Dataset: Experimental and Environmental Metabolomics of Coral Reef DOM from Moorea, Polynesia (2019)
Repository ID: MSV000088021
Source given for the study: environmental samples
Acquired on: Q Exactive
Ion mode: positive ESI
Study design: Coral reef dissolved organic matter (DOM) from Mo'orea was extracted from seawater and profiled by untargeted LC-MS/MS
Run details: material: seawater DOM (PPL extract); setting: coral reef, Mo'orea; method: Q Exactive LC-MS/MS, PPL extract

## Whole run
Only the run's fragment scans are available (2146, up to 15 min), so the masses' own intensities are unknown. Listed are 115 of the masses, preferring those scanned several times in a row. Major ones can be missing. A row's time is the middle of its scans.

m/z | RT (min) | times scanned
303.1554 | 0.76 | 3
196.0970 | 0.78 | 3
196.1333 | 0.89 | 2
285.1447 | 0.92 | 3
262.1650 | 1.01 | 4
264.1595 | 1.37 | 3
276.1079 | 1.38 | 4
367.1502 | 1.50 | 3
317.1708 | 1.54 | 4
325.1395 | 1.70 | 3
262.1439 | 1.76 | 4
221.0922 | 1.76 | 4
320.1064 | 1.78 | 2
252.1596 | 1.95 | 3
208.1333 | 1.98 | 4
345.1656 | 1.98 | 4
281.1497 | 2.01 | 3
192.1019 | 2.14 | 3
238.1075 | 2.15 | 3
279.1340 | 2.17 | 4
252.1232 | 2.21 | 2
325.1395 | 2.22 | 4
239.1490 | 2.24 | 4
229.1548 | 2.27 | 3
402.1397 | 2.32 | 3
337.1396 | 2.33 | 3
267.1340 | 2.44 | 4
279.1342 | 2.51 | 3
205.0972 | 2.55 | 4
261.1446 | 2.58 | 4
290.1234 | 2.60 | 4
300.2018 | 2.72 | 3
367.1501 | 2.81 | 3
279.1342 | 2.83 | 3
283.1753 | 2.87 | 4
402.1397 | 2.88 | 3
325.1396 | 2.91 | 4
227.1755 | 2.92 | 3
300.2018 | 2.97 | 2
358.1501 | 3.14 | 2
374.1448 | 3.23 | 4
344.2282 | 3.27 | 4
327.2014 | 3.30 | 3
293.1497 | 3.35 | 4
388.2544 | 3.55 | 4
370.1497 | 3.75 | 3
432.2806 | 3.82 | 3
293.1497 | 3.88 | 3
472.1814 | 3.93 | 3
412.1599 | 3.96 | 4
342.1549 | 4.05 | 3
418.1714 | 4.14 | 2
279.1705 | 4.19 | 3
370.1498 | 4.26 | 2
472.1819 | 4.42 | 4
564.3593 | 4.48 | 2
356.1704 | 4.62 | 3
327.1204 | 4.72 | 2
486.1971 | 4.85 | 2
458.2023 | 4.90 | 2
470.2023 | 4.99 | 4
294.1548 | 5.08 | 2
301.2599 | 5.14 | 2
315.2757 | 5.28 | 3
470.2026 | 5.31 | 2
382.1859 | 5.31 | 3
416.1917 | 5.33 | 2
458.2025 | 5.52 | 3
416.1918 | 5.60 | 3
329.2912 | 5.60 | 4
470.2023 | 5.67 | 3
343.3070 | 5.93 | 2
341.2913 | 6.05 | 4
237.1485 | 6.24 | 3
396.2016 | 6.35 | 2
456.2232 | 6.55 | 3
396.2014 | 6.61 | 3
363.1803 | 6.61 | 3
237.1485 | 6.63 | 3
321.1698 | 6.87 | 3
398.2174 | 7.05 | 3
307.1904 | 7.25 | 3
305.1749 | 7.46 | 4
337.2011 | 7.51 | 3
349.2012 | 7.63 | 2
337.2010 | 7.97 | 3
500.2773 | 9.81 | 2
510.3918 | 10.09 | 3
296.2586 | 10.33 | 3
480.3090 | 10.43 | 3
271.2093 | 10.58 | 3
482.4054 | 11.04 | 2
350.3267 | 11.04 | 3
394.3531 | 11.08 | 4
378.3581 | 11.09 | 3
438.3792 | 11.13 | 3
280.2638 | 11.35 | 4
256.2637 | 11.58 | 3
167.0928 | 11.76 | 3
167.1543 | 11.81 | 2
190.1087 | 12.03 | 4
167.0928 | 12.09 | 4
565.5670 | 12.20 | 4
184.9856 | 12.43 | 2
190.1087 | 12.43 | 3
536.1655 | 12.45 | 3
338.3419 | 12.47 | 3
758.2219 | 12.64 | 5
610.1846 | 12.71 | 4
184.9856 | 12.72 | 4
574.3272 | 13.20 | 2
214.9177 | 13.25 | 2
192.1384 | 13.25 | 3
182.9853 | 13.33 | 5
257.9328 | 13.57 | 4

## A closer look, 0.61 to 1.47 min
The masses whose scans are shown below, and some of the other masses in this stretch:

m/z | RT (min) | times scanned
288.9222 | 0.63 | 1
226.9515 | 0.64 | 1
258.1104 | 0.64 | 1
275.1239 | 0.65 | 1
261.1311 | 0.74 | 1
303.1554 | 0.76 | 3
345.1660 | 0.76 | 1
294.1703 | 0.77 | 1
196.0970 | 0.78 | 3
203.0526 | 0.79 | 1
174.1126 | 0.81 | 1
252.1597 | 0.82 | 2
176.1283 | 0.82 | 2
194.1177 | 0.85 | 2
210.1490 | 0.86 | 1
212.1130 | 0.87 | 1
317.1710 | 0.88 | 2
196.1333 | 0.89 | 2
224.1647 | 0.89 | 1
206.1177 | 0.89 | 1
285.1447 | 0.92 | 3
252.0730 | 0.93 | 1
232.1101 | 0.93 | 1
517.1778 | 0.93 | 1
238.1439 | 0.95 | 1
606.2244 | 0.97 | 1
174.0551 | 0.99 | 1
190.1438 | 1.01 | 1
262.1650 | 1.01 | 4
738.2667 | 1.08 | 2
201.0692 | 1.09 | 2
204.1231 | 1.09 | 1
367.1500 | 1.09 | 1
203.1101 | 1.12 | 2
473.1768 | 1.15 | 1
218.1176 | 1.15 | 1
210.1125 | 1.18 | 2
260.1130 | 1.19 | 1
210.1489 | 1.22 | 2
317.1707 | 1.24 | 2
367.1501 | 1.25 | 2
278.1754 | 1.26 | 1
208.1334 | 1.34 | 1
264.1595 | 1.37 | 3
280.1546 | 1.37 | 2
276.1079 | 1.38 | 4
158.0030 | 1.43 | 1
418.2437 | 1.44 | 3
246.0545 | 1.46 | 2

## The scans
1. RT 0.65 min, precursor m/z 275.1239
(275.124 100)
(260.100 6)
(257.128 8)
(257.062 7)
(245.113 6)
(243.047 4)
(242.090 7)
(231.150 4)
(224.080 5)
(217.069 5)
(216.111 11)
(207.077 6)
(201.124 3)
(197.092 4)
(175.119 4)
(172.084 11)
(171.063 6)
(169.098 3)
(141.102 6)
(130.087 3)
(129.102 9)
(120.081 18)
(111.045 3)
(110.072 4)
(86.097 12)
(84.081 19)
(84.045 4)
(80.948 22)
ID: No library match. Formula: undetermined. Neutral losses: CH2O to 245.113, C2H2O3 to 201.124. Fragments with one fitting formula: 169.098 C8H13N2O2+, 141.102 C7H13N2O+, 130.087 C6H12NO2+, 129.102 C6H13N2O+, 111.045 C6H7O2+, 110.072 C5H8N3+, 86.097 C5H12N+, 84.081 C5H10N+, 84.045 C4H6NO+. Commonly read as 110.072 (histidine immonium), 86.097 (leucine or isoleucine immonium), 84.081 (lysine or pipecolate immonium), though other structures fit.

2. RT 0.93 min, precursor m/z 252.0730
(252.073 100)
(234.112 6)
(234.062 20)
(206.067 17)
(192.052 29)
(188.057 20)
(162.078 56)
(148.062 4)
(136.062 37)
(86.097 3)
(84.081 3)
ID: [M+H]+ of C9H9N5O4, probably 2-(9H-purin-6-ylamino)butanedioic acid, O=C(O)CC(Nc1ncnc2[nH]cnc12)C(=O)O. Estimated probability 0.70. Likely class: Carboxylic acids and derivatives.
Fragment ions: 252.073 C9H10N5O4+ precursor | 234.062 C9H8N5O3+ (H2O lost) | 206.067 C8H8N5O2+ (CH2O2 lost) | 192.052 C7H6N5O2+ (*C(Nc1ncnc2[nH]cnc12)C(=O)O) | 188.057 C8H6N5O+ (CH2O2 + H2O lost) | 162.078 C7H8N5+ (C2H2O4 lost) | 148.062 C6H6N5+ (C3H4O4 lost) | 136.062 C5H6N5+ protonated adenine
Structure candidates for C9H9N5O4 [M+H]+, most likely first: 2-(9H-purin-6-ylamino)butanedioic acid, O=C(O)CC(Nc1ncnc2[nH]cnc12)C(=O)O 70% | not listed 30%

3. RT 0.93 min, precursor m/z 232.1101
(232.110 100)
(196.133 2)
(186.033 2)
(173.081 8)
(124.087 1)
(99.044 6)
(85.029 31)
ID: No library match. Formula: undetermined. Fragments with one fitting formula: 99.044 C5H7O2+, 85.029 C4H5O2+.

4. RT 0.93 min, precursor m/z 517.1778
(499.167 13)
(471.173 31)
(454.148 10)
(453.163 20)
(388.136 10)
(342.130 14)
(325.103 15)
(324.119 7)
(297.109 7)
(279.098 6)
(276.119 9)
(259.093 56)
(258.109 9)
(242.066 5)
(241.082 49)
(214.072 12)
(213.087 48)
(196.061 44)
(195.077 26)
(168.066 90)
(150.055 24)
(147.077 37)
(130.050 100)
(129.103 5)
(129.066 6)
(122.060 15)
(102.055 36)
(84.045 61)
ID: Ion formula probably C20H29N4O12+. Estimated probability 0.80.
Fragment ions: 499.167 C20H27N4O11+ (H2O lost) | 471.173 C19H27N4O10+ (CH2O2 lost) | 453.163 C19H25N4O9+ (CH2O2 + H2O lost) | 388.136 C15H22N3O9+ (C5H7NO3 lost) | 342.130 C14H20N3O7+ (C6H9NO5 lost) | 325.103 C14H17N2O7+ (C6H12N2O5 lost) | 324.119 C14H18N3O6+ (C6H11NO6 lost) | 297.109 C13H17N2O6+ | 279.098 C13H15N2O5+ | 276.119 C10H18N3O6+ | 259.093 C10H15N2O6+ | 258.109 C10H16N3O5+ | 242.066 C10H12NO6+ | 241.082 C10H13N2O5+ | 214.072 C9H12NO5+ | 213.087 C9H13N2O4+ | 196.061 C9H10NO4+ | 195.077 C9H11N2O3+ | 168.066 C8H10NO3+ | 150.055 C8H8NO2+ | 147.077 C5H11N2O3+ | 130.050 C5H8NO3+ | 129.103 C6H13N2O+ | 129.066 C5H9N2O2+ | 122.060 C7H8NO+ | 102.055 C4H8NO2+ | 84.045 C4H6NO+

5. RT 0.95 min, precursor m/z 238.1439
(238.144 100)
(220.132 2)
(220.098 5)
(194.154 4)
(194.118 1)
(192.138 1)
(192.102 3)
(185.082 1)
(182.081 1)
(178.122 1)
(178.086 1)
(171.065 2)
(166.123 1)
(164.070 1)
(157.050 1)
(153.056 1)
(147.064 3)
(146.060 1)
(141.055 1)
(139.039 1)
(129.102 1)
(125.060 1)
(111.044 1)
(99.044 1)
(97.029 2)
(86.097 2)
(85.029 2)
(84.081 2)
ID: Composition C13H20NO3+; not identified further. This scan alone may not settle the call. Estimated probability 0.91.
Fragment ions: 238.144 C13H20NO3+ precursor | 194.154 C12H20NO+ (CO2 lost) | 194.118 C11H16NO2+ (C2H4O lost) | 192.138 C12H18NO+ (CH2O2 lost) | 192.102 C11H14NO2+ (C2H6O lost) | 182.081 C9H12NO3+ (C4H8 lost) | 178.086 C10H12NO2+ (C3H8O lost) | 166.123 C10H16NO+ (C3H4O2 lost) | 164.070 C9H10NO2+ (C4H10O lost) | 153.056 C8H9O3+ (C5H11N lost) | 141.055 C7H9O3+ (C6H11N lost) | 139.039 C7H7O3+ (C6H13N lost) | 125.060 C7H9O2+ (C6H11NO lost) | 111.044 C6H7O2+ (C7H13NO lost) | 99.044 C5H7O2+ (C8H13NO lost) | 97.029 C5H5O2+ (C8H15NO lost) | 86.097 C5H12N+ (C8H8O3 lost) | 85.029 C4H5O2+ (C9H15NO lost) | 84.081 C5H10N+ (C8H10O3 lost)

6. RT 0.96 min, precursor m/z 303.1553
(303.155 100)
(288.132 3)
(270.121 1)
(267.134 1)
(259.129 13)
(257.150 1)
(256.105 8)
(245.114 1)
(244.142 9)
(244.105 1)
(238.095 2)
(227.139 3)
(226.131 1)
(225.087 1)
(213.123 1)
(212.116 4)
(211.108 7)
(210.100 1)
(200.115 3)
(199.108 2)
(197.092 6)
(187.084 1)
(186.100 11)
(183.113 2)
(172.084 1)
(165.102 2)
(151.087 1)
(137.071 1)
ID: Likely formula C13H22N2O6 ([M+H]+, ion C13H23N2O6+). Estimated probability 0.94.
Fragment ions: 303.155 C13H23N2O6+ precursor | 288.132 C12H20N2O6+• | 270.121 C12H18N2O5+• | 267.134 C13H19N2O4+ (2 H2O lost) | 259.129 C11H19N2O5+ (C2H4O lost) | 257.150 C12H21N2O4+ (CH2O2 lost) | 256.105 C11H16N2O5+• | 245.114 C10H17N2O5+ (C3H6O lost) | 238.095 C11H14N2O4+• | 227.139 C11H19N2O3+ (C2H4O3 lost) | 225.087 C10H13N2O4+ | 213.123 C10H17N2O3+ (C3H6O3 lost) | 212.116 C10H16N2O3+• | 211.108 C10H15N2O3+ (C3H8O3 lost) | 199.108 C9H15N2O3+ (C4H8O3 lost) | 197.092 C9H13N2O3+ (C4H10O3 lost) | 183.113 C9H15N2O2+ (C4H8O4 lost) | 165.102 C9H13N2O+ (C4H10O5 lost) | 151.087 C8H11N2O+ (C5H12O5 lost) | 137.071 C7H9N2O+ (C6H14O5 lost)
Structure candidates for C13H22N2O6 [M+H]+, most likely first: CN=C1CC(O)(CO)CC(NC(C(=O)O)C(C)O)=C1OC 37% | COC1=C(NCC(C)O)CC(O)(CO)CC1=NCC(=O)O 14% | Palythinol, COC1=C(NC(C)CO)CC(O)(CO)CC1=NCC(=O)O 10% | not listed 39%

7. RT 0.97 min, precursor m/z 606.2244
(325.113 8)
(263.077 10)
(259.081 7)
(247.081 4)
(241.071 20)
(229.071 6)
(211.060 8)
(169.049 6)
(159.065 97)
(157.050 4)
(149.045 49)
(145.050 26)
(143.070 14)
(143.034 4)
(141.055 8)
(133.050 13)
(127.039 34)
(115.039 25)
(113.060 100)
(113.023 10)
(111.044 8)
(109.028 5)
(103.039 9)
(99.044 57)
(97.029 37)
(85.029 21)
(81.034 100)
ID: Likely formula C22H36O18 ([M+NH4]+, ion C22H40NO18+). Estimated probability 0.87.
Fragment ions: 325.113 C12H21O10+ | 263.077 C10H15O8+ | 259.081 C11H15O7+ | 247.081 C10H15O7+ | 241.071 C11H13O6+ | 229.071 C10H13O6+ | 211.060 C10H11O5+ | 169.049 C8H9O4+ | 159.065 C7H11O4+ | 157.050 C7H9O4+ | 149.045 C5H9O5+ | 145.050 C6H9O4+ | 143.070 C7H11O3+ | 143.034 C6H7O4+ | 141.055 C7H9O3+ | 133.050 C5H9O4+ | 127.039 C6H7O3+ | 115.039 C5H7O3+ | 113.060 C6H9O2+ | 113.023 C5H5O3+ | 111.044 C6H7O2+ | 109.028 C6H5O2+ | 103.039 C4H7O3+ | 99.044 C5H7O2+ | 97.029 C5H5O2+ | 85.029 C4H5O2+ | 81.034 C5H5O+

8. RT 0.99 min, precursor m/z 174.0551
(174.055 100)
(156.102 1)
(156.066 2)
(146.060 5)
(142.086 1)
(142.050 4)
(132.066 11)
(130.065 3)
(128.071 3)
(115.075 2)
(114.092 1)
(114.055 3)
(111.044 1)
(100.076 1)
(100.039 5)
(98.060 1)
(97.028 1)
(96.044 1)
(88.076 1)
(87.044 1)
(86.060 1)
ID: Likely formula C10H7NO2 ([M+H]+, ion C10H8NO2+).

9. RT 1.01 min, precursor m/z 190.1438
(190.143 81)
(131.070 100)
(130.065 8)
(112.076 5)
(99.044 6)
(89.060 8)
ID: Composition C9H20NO3+; not identified further. Estimated probability 1.00.
Fragment ions: 190.143 C9H20NO3+ precursor | 131.070 C6H11O3+ (C3H9N lost) | 112.076 C6H10NO+ | 99.044 C5H7O2+ | 89.060 C4H9O2+ (C5H11NO lost)
Structure candidates for C9H20NO3 [M]+, most likely first: [(2R)-4-ethoxy-2-hydroxy-4-oxobutyl]-trimethylazanium, CCOC(=O)CC(O)C[N+](C)(C)C 9% | CC(O)CC(=O)OCC[N+](C)(C)C (in silico) 6% | C[N+](C)(C)CCCC(=O)OCCO (in silico) 3% | not listed 82%

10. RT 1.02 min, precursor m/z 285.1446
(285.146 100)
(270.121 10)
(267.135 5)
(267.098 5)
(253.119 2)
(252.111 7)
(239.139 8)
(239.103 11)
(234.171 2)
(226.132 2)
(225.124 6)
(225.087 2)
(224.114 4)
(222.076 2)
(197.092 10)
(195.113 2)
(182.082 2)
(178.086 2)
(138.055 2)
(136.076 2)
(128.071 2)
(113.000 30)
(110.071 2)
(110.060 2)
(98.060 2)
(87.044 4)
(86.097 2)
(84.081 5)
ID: Ion formula probably C13H21N2O5+. Estimated probability 0.61.
Fragment ions: 285.146 C13H21N2O5+ precursor | 270.121 C12H18N2O5+• | 253.119 C12H17N2O4+ (CH4O lost) | 252.111 C12H16N2O4+• | 239.139 C12H19N2O3+ (CH2O2 lost) | 239.103 C11H15N2O4+ (C2H6O lost) | 225.124 C11H17N2O3+ (C2H4O2 lost) | 225.087 C10H13N2O4+ (C3H8O lost) | 222.076 C11H12NO4+ | 197.092 C9H13N2O3+ (C4H8O2 lost) | 195.113 C10H15N2O2+ (C3H6O3 lost) | 182.082 C9H12NO3+ (C4H9NO2 lost) | 178.086 C10H12NO2+ (C3H9NO3 lost) | 138.055 C7H8NO2+ (C6H13NO3 lost) | 136.076 C8H10NO+ (C5H11NO4 lost) | 128.071 C6H10NO2+ (C7H11NO3 lost) | 110.060 C6H8NO+ (C7H13NO4 lost) | 98.060 C5H8NO+ (C8H13NO4 lost) | 87.044 C4H7O2+ (C9H14N2O3 lost) | 86.097 C5H12N+ (C8H9NO5 lost) | 84.081 C5H10N+
Structure candidates for C13H20N2O5 [M+H]+, most likely first: Palythene, CC=CNC1=C(OC)C(=NCC(=O)O)CC(O)(CO)C1 10% | not listed 90%

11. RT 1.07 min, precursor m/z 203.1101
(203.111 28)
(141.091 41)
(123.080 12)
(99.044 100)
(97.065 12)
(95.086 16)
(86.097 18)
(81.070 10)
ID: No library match. Formula: undetermined. Fragments with one fitting formula: 141.091 C8H13O2+, 99.044 C5H7O2+, 97.065 C6H9O+, 95.086 C7H11+, 81.070 C6H9+.

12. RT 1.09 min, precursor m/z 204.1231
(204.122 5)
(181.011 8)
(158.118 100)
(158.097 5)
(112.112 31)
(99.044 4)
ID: Composition C9H18NO4+; not identified further. Estimated probability 1.00. Likely class: Carboxylic acids and derivatives.
Fragment ions: 204.122 C9H18NO4+ precursor | 158.118 C8H16NO2+ (CH2O2 lost) | 112.112 C7H14N+ (C2H4O4 lost) | 99.044 C5H7O2+ (C4H11NO2 lost)

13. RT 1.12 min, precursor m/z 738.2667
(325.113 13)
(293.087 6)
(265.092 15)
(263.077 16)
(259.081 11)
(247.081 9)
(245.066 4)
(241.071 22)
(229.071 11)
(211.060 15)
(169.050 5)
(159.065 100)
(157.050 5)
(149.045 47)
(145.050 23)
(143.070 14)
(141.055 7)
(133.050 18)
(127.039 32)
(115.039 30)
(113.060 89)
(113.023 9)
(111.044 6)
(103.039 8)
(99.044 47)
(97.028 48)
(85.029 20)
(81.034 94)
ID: Likely formula C27H44O22 ([M+NH4]+, ion C27H48NO22+). Estimated probability 0.81.
Fragment ions: 325.113 C12H21O10+ | 293.087 C11H17O9+ | 265.092 C10H17O8+ | 263.077 C10H15O8+ | 259.081 C11H15O7+ | 247.081 C10H15O7+ | 245.066 C10H13O7+ | 241.071 C11H13O6+ | 229.071 C10H13O6+ | 211.060 C10H11O5+ | 169.050 C8H9O4+ | 159.065 C7H11O4+ | 157.050 C7H9O4+ | 149.045 C5H9O5+ | 145.050 C6H9O4+ | 143.070 C7H11O3+ | 141.055 C7H9O3+ | 133.050 C5H9O4+ | 127.039 C6H7O3+ | 115.039 C5H7O3+ | 113.060 C6H9O2+ | 113.023 C5H5O3+ | 111.044 C6H7O2+ | 103.039 C4H7O3+ | 99.044 C5H7O2+ | 97.028 C5H5O2+ | 85.029 C4H5O2+ | 81.034 C5H5O+

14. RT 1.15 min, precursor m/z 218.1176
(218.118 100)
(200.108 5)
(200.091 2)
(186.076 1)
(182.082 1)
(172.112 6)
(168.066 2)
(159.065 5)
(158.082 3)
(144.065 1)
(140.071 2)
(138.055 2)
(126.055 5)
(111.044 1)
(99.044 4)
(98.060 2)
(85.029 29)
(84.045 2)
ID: Composition C13H16NO2+; not identified further. Estimated probability 0.99.
Fragment ions: 218.118 C13H16NO2+ precursor | 200.108 C13H14NO+ (H2O lost) | 172.112 C12H14N+ (CH2O2 lost) | 140.071 C7H10NO2+ (C6H6 lost) | 138.055 C7H8NO2+ (C6H8 lost) | 126.055 C6H8NO2+ (C7H8 lost) | 111.044 C6H7O2+ (C7H9N lost) | 99.044 C5H7O2+ (C8H9N lost) | 98.060 C5H8NO+ (C8H8O lost) | 85.029 C4H5O2+ (C9H11N lost) | 84.045 C4H6NO+ (C9H10O lost)

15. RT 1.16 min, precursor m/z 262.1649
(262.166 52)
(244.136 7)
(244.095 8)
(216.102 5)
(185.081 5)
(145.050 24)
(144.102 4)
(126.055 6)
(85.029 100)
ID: Lipid: CAR 5:0;O (C12H23NO5, [M+H]+).
Fragment ions: 262.166 C12H24NO5+ precursor | 185.081 C9H13O4+ | 145.050 C6H9O4+ (C6H15NO lost) | 144.102 C7H14NO2+ (C5H10O3 lost) | 126.055 C6H8NO2+ | 85.029 C4H5O2+ (C8H19NO3 lost)

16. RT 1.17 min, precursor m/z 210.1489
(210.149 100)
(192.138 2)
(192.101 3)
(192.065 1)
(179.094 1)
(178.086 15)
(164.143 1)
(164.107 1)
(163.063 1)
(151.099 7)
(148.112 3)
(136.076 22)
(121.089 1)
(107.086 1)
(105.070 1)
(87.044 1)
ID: Composition C12H20NO2+; not identified further. Estimated probability 0.99.
Fragment ions: 210.149 C12H20NO2+ precursor | 192.138 C12H18NO+ (H2O lost) | 164.143 C11H18N+ (CH2O2 lost) | 164.107 C10H14NO+ (C2H6O lost) | 151.099 C9H13NO+• | 148.112 C10H14N+ (C2H6O2 lost) | 136.076 C8H10NO+ (C4H10O lost) | 107.086 C8H11+ (C4H9NO2 lost) | 105.070 C8H9+ (C4H11NO2 lost) | 87.044 C4H7O2+ (C8H13N lost)

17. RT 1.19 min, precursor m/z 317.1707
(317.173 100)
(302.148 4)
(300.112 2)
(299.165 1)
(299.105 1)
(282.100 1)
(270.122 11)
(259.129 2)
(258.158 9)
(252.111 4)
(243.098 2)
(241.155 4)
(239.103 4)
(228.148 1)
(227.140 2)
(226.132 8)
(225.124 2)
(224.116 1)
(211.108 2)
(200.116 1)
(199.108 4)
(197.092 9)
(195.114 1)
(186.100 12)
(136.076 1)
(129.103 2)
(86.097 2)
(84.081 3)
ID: Likely formula C14H24N2O6 ([M+H]+, ion C14H25N2O6+). Estimated probability 0.97.
Fragment ions: 317.173 C14H25N2O6+ precursor | 302.148 C13H22N2O6+• | 270.122 C12H18N2O5+• | 259.129 C11H19N2O5+ (C3H6O lost) | 252.111 C12H16N2O4+• | 243.098 C10H15N2O5+ (C4H10O lost) | 241.155 C12H21N2O3+ (C2H4O3 lost) | 239.103 C11H15N2O4+ | 227.140 C11H19N2O3+ (C3H6O3 lost) | 226.132 C11H18N2O3+• | 225.124 C11H17N2O3+ (C3H8O3 lost) | 224.116 C11H16N2O3+• | 211.108 C10H15N2O3+ (C4H10O3 lost) | 199.108 C9H15N2O3+ (C5H10O3 lost) | 197.092 C9H13N2O3+ (C5H12O3 lost) | 136.076 C8H10NO+ (C6H15NO5 lost) | 129.103 C6H13N2O+ (C8H12O5 lost) | 86.097 C5H12N+ | 84.081 C5H10N+

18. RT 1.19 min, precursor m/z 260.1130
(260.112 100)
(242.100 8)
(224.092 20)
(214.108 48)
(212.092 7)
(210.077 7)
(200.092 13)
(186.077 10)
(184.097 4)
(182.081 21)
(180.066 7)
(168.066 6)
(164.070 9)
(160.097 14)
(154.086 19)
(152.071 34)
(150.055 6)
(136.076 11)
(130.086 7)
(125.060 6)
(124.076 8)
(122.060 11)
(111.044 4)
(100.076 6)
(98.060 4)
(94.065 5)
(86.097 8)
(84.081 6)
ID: Likely formula C11H17NO6 ([M+H]+, ion C11H18NO6+). Estimated probability 0.95.
Fragment ions: 260.112 C11H18NO6+ precursor | 224.092 C11H14NO4+ (2 H2O lost) | 214.108 C10H16NO4+ (CH2O2 lost) | 212.092 C10H14NO4+ (CH4O2 lost) | 210.077 C10H12NO4+ | 200.092 C9H14NO4+ (C2H4O2 lost) | 186.077 C8H12NO4+ (C3H6O2 lost) | 184.097 C9H14NO3+ (C2H4O3 lost) | 182.081 C9H12NO3+ (C2H6O3 lost) | 180.066 C9H10NO3+ | 168.066 C8H10NO3+ (C3H8O3 lost) | 164.070 C9H10NO2+ | 160.097 C7H14NO3+ (C4H4O3 lost) | 154.086 C8H12NO2+ (C3H6O4 lost) | 152.071 C8H10NO2+ (C3H8O4 lost) | 150.055 C8H8NO2+ | 136.076 C8H10NO+ (C3H8O5 lost) | 130.086 C6H12NO2+ (C5H6O4 lost) | 125.060 C7H9O2+ (C4H9NO4 lost) | 124.076 C7H10NO+ (C4H8O5 lost) | 122.060 C7H8NO+ (C4H10O5 lost) | 111.044 C6H7O2+ (C5H11NO4 lost) | 100.076 C5H10NO+ (C6H8O5 lost) | 98.060 C5H8NO+ (C6H10O5 lost) | 94.065 C6H8N+ (C5H10O6 lost) | 86.097 C5H12N+ (C6H6O6 lost) | 84.081 C5H10N+ (C6H8O6 lost)

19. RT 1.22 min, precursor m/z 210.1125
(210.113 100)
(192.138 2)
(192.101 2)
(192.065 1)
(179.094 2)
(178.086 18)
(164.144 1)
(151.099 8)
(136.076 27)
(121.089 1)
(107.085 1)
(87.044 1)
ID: Composition C11H16NO3+; not identified further. Estimated probability 1.00.
Fragment ions: 210.113 C11H16NO3+ precursor | 192.101 C11H14NO2+ (H2O lost) | 178.086 C10H12NO2+ (CH4O lost) | 151.099 C9H13NO+• | 136.076 C8H10NO+ (C3H6O2 lost) | 107.085 C8H11+ (C3H5NO3 lost) | 87.044 C4H7O2+ (C7H9NO lost)

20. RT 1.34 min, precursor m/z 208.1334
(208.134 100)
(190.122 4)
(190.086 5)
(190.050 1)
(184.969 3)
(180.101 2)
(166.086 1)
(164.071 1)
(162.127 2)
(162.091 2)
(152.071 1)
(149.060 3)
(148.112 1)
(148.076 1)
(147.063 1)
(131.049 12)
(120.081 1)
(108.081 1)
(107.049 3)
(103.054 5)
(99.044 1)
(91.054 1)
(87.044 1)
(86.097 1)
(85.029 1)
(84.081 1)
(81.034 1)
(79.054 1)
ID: Composition C12H18NO2+; not identified further. Estimated probability 1.00.
Fragment ions: 208.134 C12H18NO2+ precursor | 190.122 C12H16NO+ (H2O lost) | 180.101 C10H14NO2+ (C2H4 lost) | 166.086 C9H12NO2+ (C3H6 lost) | 164.071 C9H10NO2+ (C3H8 lost) | 162.127 C11H16N+ (CH2O2 lost) | 162.091 C10H12NO+ (C2H6O lost) | 152.071 C8H10NO2+ (C4H8 lost) | 149.060 C9H9O2+ (C3H9N lost) | 148.112 C10H14N+ (C2H4O2 lost) | 148.076 C9H10NO+ (C3H8O lost) | 131.049 C9H7O+ | 120.081 C8H10N+ (C4H8O2 lost) | 108.081 C7H10N+ (C5H8O2 lost) | 107.049 C7H7O+ (C5H11NO lost) | 103.054 C8H7+ (C4H11NO2 lost) | 99.044 C5H7O2+ (C7H11N lost) | 91.054 C7H7+ (C5H11NO2 lost) | 87.044 C4H7O2+ (C8H11N lost) | 86.097 C5H12N+ (C7H6O2 lost) | 85.029 C4H5O2+ (C8H13N lost) | 84.081 C5H10N+ (C7H8O2 lost) | 81.034 C5H5O+ (C7H13NO lost) | 79.054 C6H7+ (C6H11NO2 lost)

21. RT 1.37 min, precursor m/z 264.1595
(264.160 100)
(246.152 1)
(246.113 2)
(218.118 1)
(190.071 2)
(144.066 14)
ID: Composition C15H22NO3+; not identified further. Estimated probability 0.94.
Fragment ions: 264.160 C15H22NO3+ precursor | 218.118 C13H16NO2+ (C2H6O lost) | 144.066 C6H10NO3+ (C9H12 lost)

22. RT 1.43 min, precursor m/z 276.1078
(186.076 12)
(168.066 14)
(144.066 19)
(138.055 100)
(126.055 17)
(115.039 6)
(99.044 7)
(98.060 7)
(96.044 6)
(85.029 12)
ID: Composition C11H18NO7+; not identified further. Estimated probability 1.00. Likely class: Organooxygen compounds.
Fragment ions: 186.076 C8H12NO4+ (C3H6O3 lost) | 168.066 C8H10NO3+ (C3H8O4 lost) | 144.066 C6H10NO3+ (C5H8O4 lost) | 138.055 C7H8NO2+ (C4H10O5 lost) | 126.055 C6H8NO2+ (C5H10O5 lost) | 115.039 C5H7O3+ (C6H11NO4 lost) | 99.044 C5H7O2+ (C6H11NO5 lost) | 98.060 C5H8NO+ (C6H10O6 lost) | 96.044 C5H6NO+ (C6H12O6 lost) | 85.029 C4H5O2+ (C7H13NO5 lost)

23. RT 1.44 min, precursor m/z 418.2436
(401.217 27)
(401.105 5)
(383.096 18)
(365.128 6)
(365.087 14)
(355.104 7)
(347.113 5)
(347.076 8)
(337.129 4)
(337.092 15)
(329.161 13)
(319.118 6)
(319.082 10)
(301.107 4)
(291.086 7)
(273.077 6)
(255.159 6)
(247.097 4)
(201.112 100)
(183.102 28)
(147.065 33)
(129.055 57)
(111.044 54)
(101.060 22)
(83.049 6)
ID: Composition C20H36NO8+; not identified further. Estimated probability 1.00.
Fragment ions: 401.217 C20H33O8+ (NH3 lost) | 329.161 C16H25O7+ (C4H11NO lost) | 255.159 C14H23O4+ (C6H13NO4 lost) | 201.112 C10H17O4+ | 183.102 C10H15O3+ | 147.065 C6H11O4+ | 129.055 C6H9O3+ | 111.044 C6H7O2+ | 101.060 C5H9O2+ | 83.049 C5H7O+

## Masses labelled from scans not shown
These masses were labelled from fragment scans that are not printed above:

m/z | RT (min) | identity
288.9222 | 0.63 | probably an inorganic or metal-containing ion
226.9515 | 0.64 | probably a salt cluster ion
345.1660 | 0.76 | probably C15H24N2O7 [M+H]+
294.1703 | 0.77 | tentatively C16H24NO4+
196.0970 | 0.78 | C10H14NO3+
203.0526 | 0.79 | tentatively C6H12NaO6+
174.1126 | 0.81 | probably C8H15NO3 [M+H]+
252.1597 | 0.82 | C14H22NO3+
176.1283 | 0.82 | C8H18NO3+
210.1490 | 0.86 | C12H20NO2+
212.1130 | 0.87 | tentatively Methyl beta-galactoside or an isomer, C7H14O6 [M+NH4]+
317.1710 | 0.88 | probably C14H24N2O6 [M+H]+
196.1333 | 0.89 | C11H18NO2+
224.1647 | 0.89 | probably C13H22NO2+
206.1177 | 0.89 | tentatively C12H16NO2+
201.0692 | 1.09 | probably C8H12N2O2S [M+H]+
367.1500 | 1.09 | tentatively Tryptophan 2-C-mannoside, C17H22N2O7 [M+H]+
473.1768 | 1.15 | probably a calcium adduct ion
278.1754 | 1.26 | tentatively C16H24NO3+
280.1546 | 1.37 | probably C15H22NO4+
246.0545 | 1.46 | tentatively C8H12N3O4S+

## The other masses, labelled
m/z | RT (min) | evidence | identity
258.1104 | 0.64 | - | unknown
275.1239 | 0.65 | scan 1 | unknown
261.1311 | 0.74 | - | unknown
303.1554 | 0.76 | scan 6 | probably C13H22N2O6 [M+H]+
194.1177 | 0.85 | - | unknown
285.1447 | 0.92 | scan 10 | tentatively C13H21N2O5+
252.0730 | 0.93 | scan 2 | likely 2-(9H-purin-6-ylamino)butanedioic acid, C9H9N5O4 [M+H]+
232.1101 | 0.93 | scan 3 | unknown
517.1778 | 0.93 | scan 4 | tentatively C20H29N4O12+
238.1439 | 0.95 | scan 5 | probably C13H20NO3+
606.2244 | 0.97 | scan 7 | probably C22H36O18 [M+NH4]+
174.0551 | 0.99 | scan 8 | probably C10H7NO2 [M+H]+
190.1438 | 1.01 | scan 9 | C9H20NO3+
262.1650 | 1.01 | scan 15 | CAR 5:0;O, C12H23NO5 [M+H]+
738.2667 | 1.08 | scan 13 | probably C27H44O22 [M+NH4]+
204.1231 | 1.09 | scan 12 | C9H18NO4+
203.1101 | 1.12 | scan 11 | unknown
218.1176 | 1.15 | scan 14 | C13H16NO2+
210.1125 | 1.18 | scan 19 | C11H16NO3+
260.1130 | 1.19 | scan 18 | probably C11H17NO6 [M+H]+
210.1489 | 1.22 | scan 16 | C12H20NO2+
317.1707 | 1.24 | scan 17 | probably C14H24N2O6 [M+H]+
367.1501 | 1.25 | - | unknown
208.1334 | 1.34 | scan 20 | C12H18NO2+
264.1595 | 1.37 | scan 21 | C15H22NO3+
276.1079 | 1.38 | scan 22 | C11H18NO7+
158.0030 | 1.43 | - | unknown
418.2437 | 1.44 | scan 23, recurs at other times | C20H36NO8+ (perhaps background, or a peak's tail)